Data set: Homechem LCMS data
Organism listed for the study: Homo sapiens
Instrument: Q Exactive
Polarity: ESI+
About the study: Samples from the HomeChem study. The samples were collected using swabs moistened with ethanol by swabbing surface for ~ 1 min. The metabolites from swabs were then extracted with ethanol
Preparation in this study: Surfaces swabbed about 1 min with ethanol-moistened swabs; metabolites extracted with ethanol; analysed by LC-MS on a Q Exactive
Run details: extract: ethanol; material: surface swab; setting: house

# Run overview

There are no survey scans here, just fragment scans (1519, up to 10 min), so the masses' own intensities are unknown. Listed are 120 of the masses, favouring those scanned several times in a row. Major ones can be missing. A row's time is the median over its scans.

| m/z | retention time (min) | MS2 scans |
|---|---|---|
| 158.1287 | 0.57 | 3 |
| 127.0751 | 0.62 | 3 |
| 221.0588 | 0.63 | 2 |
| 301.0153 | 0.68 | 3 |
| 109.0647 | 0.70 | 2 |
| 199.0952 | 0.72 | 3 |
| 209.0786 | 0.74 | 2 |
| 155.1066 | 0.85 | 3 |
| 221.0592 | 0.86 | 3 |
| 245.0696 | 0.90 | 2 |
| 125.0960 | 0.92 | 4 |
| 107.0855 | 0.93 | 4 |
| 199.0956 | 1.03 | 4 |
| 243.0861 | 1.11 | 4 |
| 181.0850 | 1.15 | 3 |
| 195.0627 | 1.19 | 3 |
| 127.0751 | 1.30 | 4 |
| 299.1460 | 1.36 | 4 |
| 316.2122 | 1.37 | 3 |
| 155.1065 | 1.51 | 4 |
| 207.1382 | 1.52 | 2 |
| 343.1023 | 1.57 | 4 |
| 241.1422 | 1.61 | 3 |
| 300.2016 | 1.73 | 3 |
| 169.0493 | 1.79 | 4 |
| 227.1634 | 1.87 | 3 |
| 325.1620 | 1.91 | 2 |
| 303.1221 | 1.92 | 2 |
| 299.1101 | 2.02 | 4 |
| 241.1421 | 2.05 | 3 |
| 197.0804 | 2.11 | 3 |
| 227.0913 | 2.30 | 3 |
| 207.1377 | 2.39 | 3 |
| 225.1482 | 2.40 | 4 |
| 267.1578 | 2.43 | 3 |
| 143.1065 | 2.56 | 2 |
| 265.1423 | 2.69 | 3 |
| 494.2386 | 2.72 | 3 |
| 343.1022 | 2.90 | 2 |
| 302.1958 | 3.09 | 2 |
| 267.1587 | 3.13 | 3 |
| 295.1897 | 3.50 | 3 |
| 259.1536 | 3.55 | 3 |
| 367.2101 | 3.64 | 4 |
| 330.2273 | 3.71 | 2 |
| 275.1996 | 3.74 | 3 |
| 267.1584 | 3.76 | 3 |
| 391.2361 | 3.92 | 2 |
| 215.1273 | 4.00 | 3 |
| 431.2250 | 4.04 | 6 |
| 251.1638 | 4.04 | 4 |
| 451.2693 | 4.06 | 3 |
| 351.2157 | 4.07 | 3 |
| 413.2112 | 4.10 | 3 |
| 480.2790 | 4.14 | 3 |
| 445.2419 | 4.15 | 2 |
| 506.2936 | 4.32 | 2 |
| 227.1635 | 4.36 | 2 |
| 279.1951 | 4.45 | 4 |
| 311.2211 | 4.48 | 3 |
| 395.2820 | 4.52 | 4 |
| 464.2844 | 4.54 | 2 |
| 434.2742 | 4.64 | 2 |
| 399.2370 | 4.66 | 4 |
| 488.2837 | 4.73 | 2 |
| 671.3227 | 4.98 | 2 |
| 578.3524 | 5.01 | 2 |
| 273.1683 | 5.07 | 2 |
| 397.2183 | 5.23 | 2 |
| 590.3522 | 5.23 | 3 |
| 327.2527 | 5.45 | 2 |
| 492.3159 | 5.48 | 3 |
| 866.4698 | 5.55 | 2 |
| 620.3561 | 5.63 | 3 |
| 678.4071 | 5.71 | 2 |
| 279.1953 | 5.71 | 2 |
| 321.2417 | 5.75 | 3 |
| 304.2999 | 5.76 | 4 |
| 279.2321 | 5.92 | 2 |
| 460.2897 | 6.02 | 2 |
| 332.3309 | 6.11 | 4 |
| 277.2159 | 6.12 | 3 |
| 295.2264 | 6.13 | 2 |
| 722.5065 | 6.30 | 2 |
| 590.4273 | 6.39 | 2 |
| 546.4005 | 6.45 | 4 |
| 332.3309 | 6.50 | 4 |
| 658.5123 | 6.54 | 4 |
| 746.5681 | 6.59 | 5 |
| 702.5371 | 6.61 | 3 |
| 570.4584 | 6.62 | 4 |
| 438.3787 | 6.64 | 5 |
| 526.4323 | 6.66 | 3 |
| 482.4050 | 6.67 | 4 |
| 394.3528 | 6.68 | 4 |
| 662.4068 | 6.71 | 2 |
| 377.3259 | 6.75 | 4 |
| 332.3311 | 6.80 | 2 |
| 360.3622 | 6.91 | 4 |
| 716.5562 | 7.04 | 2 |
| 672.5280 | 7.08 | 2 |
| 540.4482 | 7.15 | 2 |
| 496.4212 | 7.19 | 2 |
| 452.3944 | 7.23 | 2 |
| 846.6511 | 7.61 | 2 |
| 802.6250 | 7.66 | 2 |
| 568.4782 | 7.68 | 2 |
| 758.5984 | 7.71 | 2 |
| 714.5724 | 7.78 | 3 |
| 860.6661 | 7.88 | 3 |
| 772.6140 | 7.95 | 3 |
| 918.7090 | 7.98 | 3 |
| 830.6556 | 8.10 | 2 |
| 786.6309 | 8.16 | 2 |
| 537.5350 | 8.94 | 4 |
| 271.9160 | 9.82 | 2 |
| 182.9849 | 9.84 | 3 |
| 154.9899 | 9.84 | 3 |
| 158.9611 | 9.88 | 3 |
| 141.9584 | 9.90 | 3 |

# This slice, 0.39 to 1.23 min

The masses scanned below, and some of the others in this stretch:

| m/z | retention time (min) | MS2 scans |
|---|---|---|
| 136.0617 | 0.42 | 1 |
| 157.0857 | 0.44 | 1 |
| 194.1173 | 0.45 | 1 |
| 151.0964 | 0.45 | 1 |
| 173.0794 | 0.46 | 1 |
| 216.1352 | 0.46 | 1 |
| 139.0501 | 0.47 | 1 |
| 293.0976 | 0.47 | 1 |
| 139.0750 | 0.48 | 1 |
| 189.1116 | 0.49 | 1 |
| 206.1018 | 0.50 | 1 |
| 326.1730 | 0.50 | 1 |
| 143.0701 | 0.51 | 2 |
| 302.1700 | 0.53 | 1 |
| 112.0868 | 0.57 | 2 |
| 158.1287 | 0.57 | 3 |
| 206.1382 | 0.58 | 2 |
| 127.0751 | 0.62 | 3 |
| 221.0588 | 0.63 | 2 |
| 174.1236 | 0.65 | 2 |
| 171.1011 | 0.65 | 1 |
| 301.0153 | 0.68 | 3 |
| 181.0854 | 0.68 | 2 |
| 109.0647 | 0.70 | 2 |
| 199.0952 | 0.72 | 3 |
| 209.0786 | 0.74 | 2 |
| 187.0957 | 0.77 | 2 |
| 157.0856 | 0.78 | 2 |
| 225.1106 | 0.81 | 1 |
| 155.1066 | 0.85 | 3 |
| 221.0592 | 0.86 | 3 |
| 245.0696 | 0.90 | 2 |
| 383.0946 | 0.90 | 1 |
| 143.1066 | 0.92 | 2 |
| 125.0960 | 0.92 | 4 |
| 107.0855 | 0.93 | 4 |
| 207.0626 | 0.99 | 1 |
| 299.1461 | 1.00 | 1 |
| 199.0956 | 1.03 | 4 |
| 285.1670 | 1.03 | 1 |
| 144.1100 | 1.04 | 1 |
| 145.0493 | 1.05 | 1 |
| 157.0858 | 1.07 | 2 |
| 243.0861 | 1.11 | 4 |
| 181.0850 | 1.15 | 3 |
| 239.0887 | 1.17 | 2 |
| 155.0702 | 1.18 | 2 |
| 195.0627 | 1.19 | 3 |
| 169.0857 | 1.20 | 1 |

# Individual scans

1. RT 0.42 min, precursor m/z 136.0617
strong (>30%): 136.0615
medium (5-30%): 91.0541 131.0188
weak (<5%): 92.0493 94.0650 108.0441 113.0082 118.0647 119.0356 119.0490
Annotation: Mass differences fit NH3 to 119.0356. Ion formula C5H6N5+; adduct and structure open.

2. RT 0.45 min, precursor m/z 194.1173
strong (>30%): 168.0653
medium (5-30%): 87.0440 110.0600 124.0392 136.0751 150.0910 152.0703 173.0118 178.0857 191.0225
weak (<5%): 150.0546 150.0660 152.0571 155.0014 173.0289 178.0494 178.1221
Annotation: Assigned ions: 178.0857 C10H12NO2+, 124.0392 C6H6NO2+. Best ion formula, uncertain: C11H16NO2+. Much of the strong signal is not assigned to this ion.

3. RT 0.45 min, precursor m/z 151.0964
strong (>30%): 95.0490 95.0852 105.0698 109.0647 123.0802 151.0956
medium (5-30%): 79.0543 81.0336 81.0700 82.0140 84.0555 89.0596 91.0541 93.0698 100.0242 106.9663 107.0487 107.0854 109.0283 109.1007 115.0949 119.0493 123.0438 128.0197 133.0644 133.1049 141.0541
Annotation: Fragments: 89.0596 C4H9O2+, 81.0336 C5H5O+, 79.0543 C6H7+. Best ion formula, uncertain: C6H15O4+.

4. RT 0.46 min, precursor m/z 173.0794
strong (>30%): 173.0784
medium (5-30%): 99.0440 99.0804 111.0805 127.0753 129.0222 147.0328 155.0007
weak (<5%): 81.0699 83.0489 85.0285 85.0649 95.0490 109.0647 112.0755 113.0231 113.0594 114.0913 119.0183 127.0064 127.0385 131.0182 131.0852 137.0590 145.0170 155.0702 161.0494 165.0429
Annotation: Mass differences fit C2H4O2 to 113.0594. Small ions: 127.0753 C7H11O2+, 111.0805 C7H11O+, 99.0804 C6H11O+, 99.0440 C5H7O2+, 95.0490 C6H7O+.

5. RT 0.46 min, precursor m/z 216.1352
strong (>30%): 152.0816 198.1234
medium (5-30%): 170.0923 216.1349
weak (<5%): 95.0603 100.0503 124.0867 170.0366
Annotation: Mass differences fit C2H6O to 170.0923. Small ions: 170.0923 C7H12N3O2+.

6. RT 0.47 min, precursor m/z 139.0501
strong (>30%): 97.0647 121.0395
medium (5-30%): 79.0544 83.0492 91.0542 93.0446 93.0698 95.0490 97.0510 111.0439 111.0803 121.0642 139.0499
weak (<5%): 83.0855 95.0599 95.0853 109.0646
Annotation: Mass differences fit H2O to 121.0395. Fragments: 121.0395 C6H5N2O+, 93.0446 C5H5N2+, 83.0492 C5H7O+. Tentatively Urocanic acid, O=C(O)C=Cc1cnc[nH]1 (C6H6N2O2, [M+H]+).
Candidates for C6H6N2O2 [M+H]+, with the chance of each: Urocanic acid, O=C(O)C=Cc1cnc[nH]1, p=65%; other, p=35%

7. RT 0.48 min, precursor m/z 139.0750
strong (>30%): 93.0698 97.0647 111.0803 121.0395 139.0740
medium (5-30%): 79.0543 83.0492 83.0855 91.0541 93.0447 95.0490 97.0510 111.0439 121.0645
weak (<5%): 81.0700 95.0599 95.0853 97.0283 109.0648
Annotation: Mass differences fit H2O to 121.0645, CO to 111.0803, C2H2O to 97.0647, CH2O2 to 93.0698. Fragments: 121.0645 C8H9O+, 111.0803 C7H11O+, 97.0647 C6H9O+, 95.0490 C6H7O+, 93.0698 C7H9+, 83.0492 C5H7O+. Ion formula C8H11O2+; adduct and structure open.

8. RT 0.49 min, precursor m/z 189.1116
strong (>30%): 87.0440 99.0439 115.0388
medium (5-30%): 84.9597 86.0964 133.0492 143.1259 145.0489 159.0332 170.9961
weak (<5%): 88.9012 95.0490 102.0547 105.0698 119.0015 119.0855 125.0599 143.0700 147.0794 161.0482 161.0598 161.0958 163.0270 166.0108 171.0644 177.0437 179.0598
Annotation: Assigned product ions: 145.0489 C6H9O4+, 143.0700 C7H11O3+, 133.0492 C5H9O4+, 115.0388 C5H7O3+, 99.0439 C5H7O2+, 87.0440 C4H7O2+. C9H17O4+; most likely C9H16O4 as [M+H]+. No structure assigned.
Candidates for C9H16O4 [M+H]+, with the chance of each: Diethyl glutarate, CCOC(=O)CCCC(=O)OCC, p=18%; 5-butoxy-5-oxopentanoic acid, CCCCOC(=O)CCCC(=O)O, p=4%; other, p=78%

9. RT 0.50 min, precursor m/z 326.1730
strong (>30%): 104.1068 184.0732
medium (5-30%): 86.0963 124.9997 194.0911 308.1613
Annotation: Assigned product ions: 308.1613 C13H27NO5P+, 184.0732 C5H15NO4P+, 124.9997 C2H6O4P+, 104.1068 C5H14NO+, 86.0963 C5H12N+. C13H29NO6P+; most likely C13H28NO6P as [M+H]+. No structure assigned.

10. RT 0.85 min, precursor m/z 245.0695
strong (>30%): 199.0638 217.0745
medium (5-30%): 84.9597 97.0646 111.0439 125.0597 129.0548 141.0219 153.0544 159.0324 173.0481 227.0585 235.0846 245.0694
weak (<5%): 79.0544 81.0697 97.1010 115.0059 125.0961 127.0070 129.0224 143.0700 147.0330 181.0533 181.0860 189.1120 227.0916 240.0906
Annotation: Reads as metal adduct ion.

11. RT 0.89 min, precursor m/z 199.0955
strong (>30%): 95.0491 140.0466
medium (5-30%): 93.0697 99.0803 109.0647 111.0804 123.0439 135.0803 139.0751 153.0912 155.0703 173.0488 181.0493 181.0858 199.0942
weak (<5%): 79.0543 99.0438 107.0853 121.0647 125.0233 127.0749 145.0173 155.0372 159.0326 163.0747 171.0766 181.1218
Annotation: Mass differences fit CH2O2 to 153.0912, CH2O2 + H2O to 135.0803. Best ion formula, uncertain: C10H15O4+. A better scan would help confirm this.

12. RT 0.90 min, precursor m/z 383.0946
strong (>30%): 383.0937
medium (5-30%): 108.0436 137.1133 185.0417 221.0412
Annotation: Mass differences fit C6H10O5 to 221.0412. Ion formula C15H20NaO10+; adduct and structure open. A better scan would help confirm this.
Candidates for C15H20O10 [M+Na]+, with the chance of each: Benzoic acid + 1O, 2MeO, O-Hex, COc1cc(C(=O)OC2OC(CO)C(O)C(O)C2O)cc(OC)c1O, p=8%; Glucosyringic acid, COc1cc(C(=O)O)cc(OC)c1OC1OC(CO)C(O)C(O)C1O, p=8%; COc1cc(C(=O)OC2OC(CO)C(O)C(O)C2O)cc(O)c1OC, p=8%; COc1cc(C(=O)O)c(OC)cc1OC1OC(CO)C(O)C(O)C1O (in silico), p=3%; other, p=73%

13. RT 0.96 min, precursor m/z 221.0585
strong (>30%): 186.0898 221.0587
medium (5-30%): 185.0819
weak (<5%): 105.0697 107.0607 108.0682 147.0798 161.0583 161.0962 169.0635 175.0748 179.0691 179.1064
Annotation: Mass differences fit HCl to 185.0819. C10H10ClN4+; most likely C10H9ClN4 as [M+H]+. No structure assigned. A better scan would help confirm this.
Candidates for C10H9ClN4 [M+H]+, with the chance of each: 4-N-(6-chloropyridazin-3-yl)benzene-1,4-diamine, Nc1ccc(Nc2ccc(Cl)nn2)cc1, p=26%; 4-N-(5-chloropyrimidin-2-yl)benzene-1,4-diamine, Nc1ccc(Nc2ncc(Cl)cn2)cc1, p=4%; Nc1ccc(Nc2nccc(Cl)n2)cc1 (in silico), p=3%; other, p=67%

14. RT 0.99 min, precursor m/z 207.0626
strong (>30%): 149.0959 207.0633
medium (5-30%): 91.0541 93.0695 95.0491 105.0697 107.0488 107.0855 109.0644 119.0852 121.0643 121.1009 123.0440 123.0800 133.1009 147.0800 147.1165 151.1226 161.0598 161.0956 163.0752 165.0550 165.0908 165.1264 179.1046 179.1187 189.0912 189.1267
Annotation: Ion formula C9H12NaO4+; adduct and structure open. This ion alone may not settle the call.

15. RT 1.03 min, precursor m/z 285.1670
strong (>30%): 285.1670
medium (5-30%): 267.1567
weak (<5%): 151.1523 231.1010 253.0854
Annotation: Mass differences fit H2O to 267.1567. Best ion formula, uncertain: C13H26NaO5+.

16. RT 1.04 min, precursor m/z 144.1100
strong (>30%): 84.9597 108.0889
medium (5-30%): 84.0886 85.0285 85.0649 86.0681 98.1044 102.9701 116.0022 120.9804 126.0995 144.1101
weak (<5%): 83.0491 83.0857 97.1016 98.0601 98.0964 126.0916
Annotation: Mass differences fit H2O to 126.0995, 2 H2O to 108.0889, CH2O2 to 98.1044. Ion formula C8H15O2+; adduct and structure open. The selected precursor is its M+1 isotope peak.

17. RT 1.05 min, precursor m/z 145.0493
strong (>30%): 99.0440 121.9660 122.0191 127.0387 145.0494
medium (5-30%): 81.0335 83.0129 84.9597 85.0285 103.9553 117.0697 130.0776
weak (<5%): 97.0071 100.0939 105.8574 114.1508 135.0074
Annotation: Mass differences fit H2O to 127.0387, CH2O2 to 99.0440, C2H4O2 to 85.0285. Assigned product ions: 127.0387 C6H7O3+, 99.0440 C5H7O2+, 85.0285 C4H5O2+. Ion formula C6H9O4+; adduct and structure open.

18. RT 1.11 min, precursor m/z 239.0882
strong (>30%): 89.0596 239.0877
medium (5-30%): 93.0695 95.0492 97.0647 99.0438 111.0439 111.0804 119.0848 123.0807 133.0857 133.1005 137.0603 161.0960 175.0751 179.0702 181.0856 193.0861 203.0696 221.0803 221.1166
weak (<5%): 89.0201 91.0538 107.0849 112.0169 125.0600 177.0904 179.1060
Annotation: C10H16NaO5+; most likely C10H16O5 as [M+Na]+. No structure assigned. A better scan would help confirm this.

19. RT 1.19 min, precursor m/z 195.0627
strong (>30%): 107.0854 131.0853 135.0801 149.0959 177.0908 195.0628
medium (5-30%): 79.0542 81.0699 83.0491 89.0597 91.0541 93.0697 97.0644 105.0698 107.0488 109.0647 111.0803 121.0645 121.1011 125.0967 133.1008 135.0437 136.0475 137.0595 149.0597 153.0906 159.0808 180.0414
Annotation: Best ion formula, uncertain: C8H12NaO4+.

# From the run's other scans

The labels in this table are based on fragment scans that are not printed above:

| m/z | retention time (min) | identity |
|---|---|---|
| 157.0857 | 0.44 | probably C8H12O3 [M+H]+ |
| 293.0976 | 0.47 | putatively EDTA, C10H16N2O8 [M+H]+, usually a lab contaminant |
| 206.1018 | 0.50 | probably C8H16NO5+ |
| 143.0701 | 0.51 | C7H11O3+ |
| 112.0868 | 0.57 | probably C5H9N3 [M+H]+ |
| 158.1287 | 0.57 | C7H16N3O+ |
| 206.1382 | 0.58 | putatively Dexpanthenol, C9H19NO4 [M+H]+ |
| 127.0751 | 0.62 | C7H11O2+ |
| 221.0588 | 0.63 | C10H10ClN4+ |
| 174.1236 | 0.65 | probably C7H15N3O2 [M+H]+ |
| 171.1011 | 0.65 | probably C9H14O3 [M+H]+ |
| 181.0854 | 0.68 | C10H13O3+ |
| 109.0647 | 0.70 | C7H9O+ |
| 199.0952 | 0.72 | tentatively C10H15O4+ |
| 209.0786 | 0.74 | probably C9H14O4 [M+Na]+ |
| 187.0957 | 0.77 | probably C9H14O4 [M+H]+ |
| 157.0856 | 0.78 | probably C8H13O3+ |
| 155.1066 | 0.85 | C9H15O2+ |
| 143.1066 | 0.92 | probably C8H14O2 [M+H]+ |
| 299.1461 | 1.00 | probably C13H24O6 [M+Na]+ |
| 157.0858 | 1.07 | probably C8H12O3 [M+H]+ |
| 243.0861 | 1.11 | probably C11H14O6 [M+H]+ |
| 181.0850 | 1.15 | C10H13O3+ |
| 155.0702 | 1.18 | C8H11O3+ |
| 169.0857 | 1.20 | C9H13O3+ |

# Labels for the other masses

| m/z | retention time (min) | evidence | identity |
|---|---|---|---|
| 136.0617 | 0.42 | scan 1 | probably C5H6N5+ |
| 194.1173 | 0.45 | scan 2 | tentatively C11H16NO2+ (the spectrum may be mixed) |
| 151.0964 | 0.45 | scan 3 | tentatively C6H15O4+ |
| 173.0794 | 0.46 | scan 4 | no label |
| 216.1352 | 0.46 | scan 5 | no label |
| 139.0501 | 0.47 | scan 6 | tentatively Urocanic acid, C6H6N2O2 [M+H]+ |
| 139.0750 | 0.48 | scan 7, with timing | probably [M+H-H2O]+ of the molecule that gives 157.0857 (C8H12O3) |
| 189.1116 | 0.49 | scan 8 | probably C9H16O4 [M+H]+ |
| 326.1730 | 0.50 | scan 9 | probably C13H28NO6P [M+H]+ |
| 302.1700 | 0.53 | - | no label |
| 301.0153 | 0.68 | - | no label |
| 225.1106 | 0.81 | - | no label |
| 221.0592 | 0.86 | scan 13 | probably C10H9ClN4 [M+H]+ |
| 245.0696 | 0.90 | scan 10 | probably a metal adduct ion |
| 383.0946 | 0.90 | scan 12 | probably C15H20NaO10+ |
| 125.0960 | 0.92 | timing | probably [M+H-H2O]+ of the molecule that gives 143.1066 (C8H14O2) |
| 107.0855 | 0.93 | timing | probably [M+H-2H2O]+ of the molecule that gives 143.1066 (C8H14O2) |
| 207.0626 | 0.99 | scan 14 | probably C9H12NaO4+ |
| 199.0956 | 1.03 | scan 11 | tentatively C10H15O4+ |
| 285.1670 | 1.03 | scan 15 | tentatively C13H26NaO5+ |
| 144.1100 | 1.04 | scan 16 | perhaps an isotope peak of C8H15O2+ |
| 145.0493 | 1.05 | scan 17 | probably C6H9O4+ |
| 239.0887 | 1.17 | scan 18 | probably C10H16O5 [M+Na]+ |
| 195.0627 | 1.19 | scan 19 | tentatively C8H12NaO4+ |

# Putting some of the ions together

- At 0.44 min, 2 masses probably come from one molecule, C8H12O3: 157.0857 [M+H]+ and 139.0750 [M+H-H2O]+.
- At 0.92 min, 3 masses probably come from one molecule, C8H14O2: 143.1066 [M+H]+, 125.0960 [M+H-H2O]+ and 107.0855 [M+H-2H2O]+.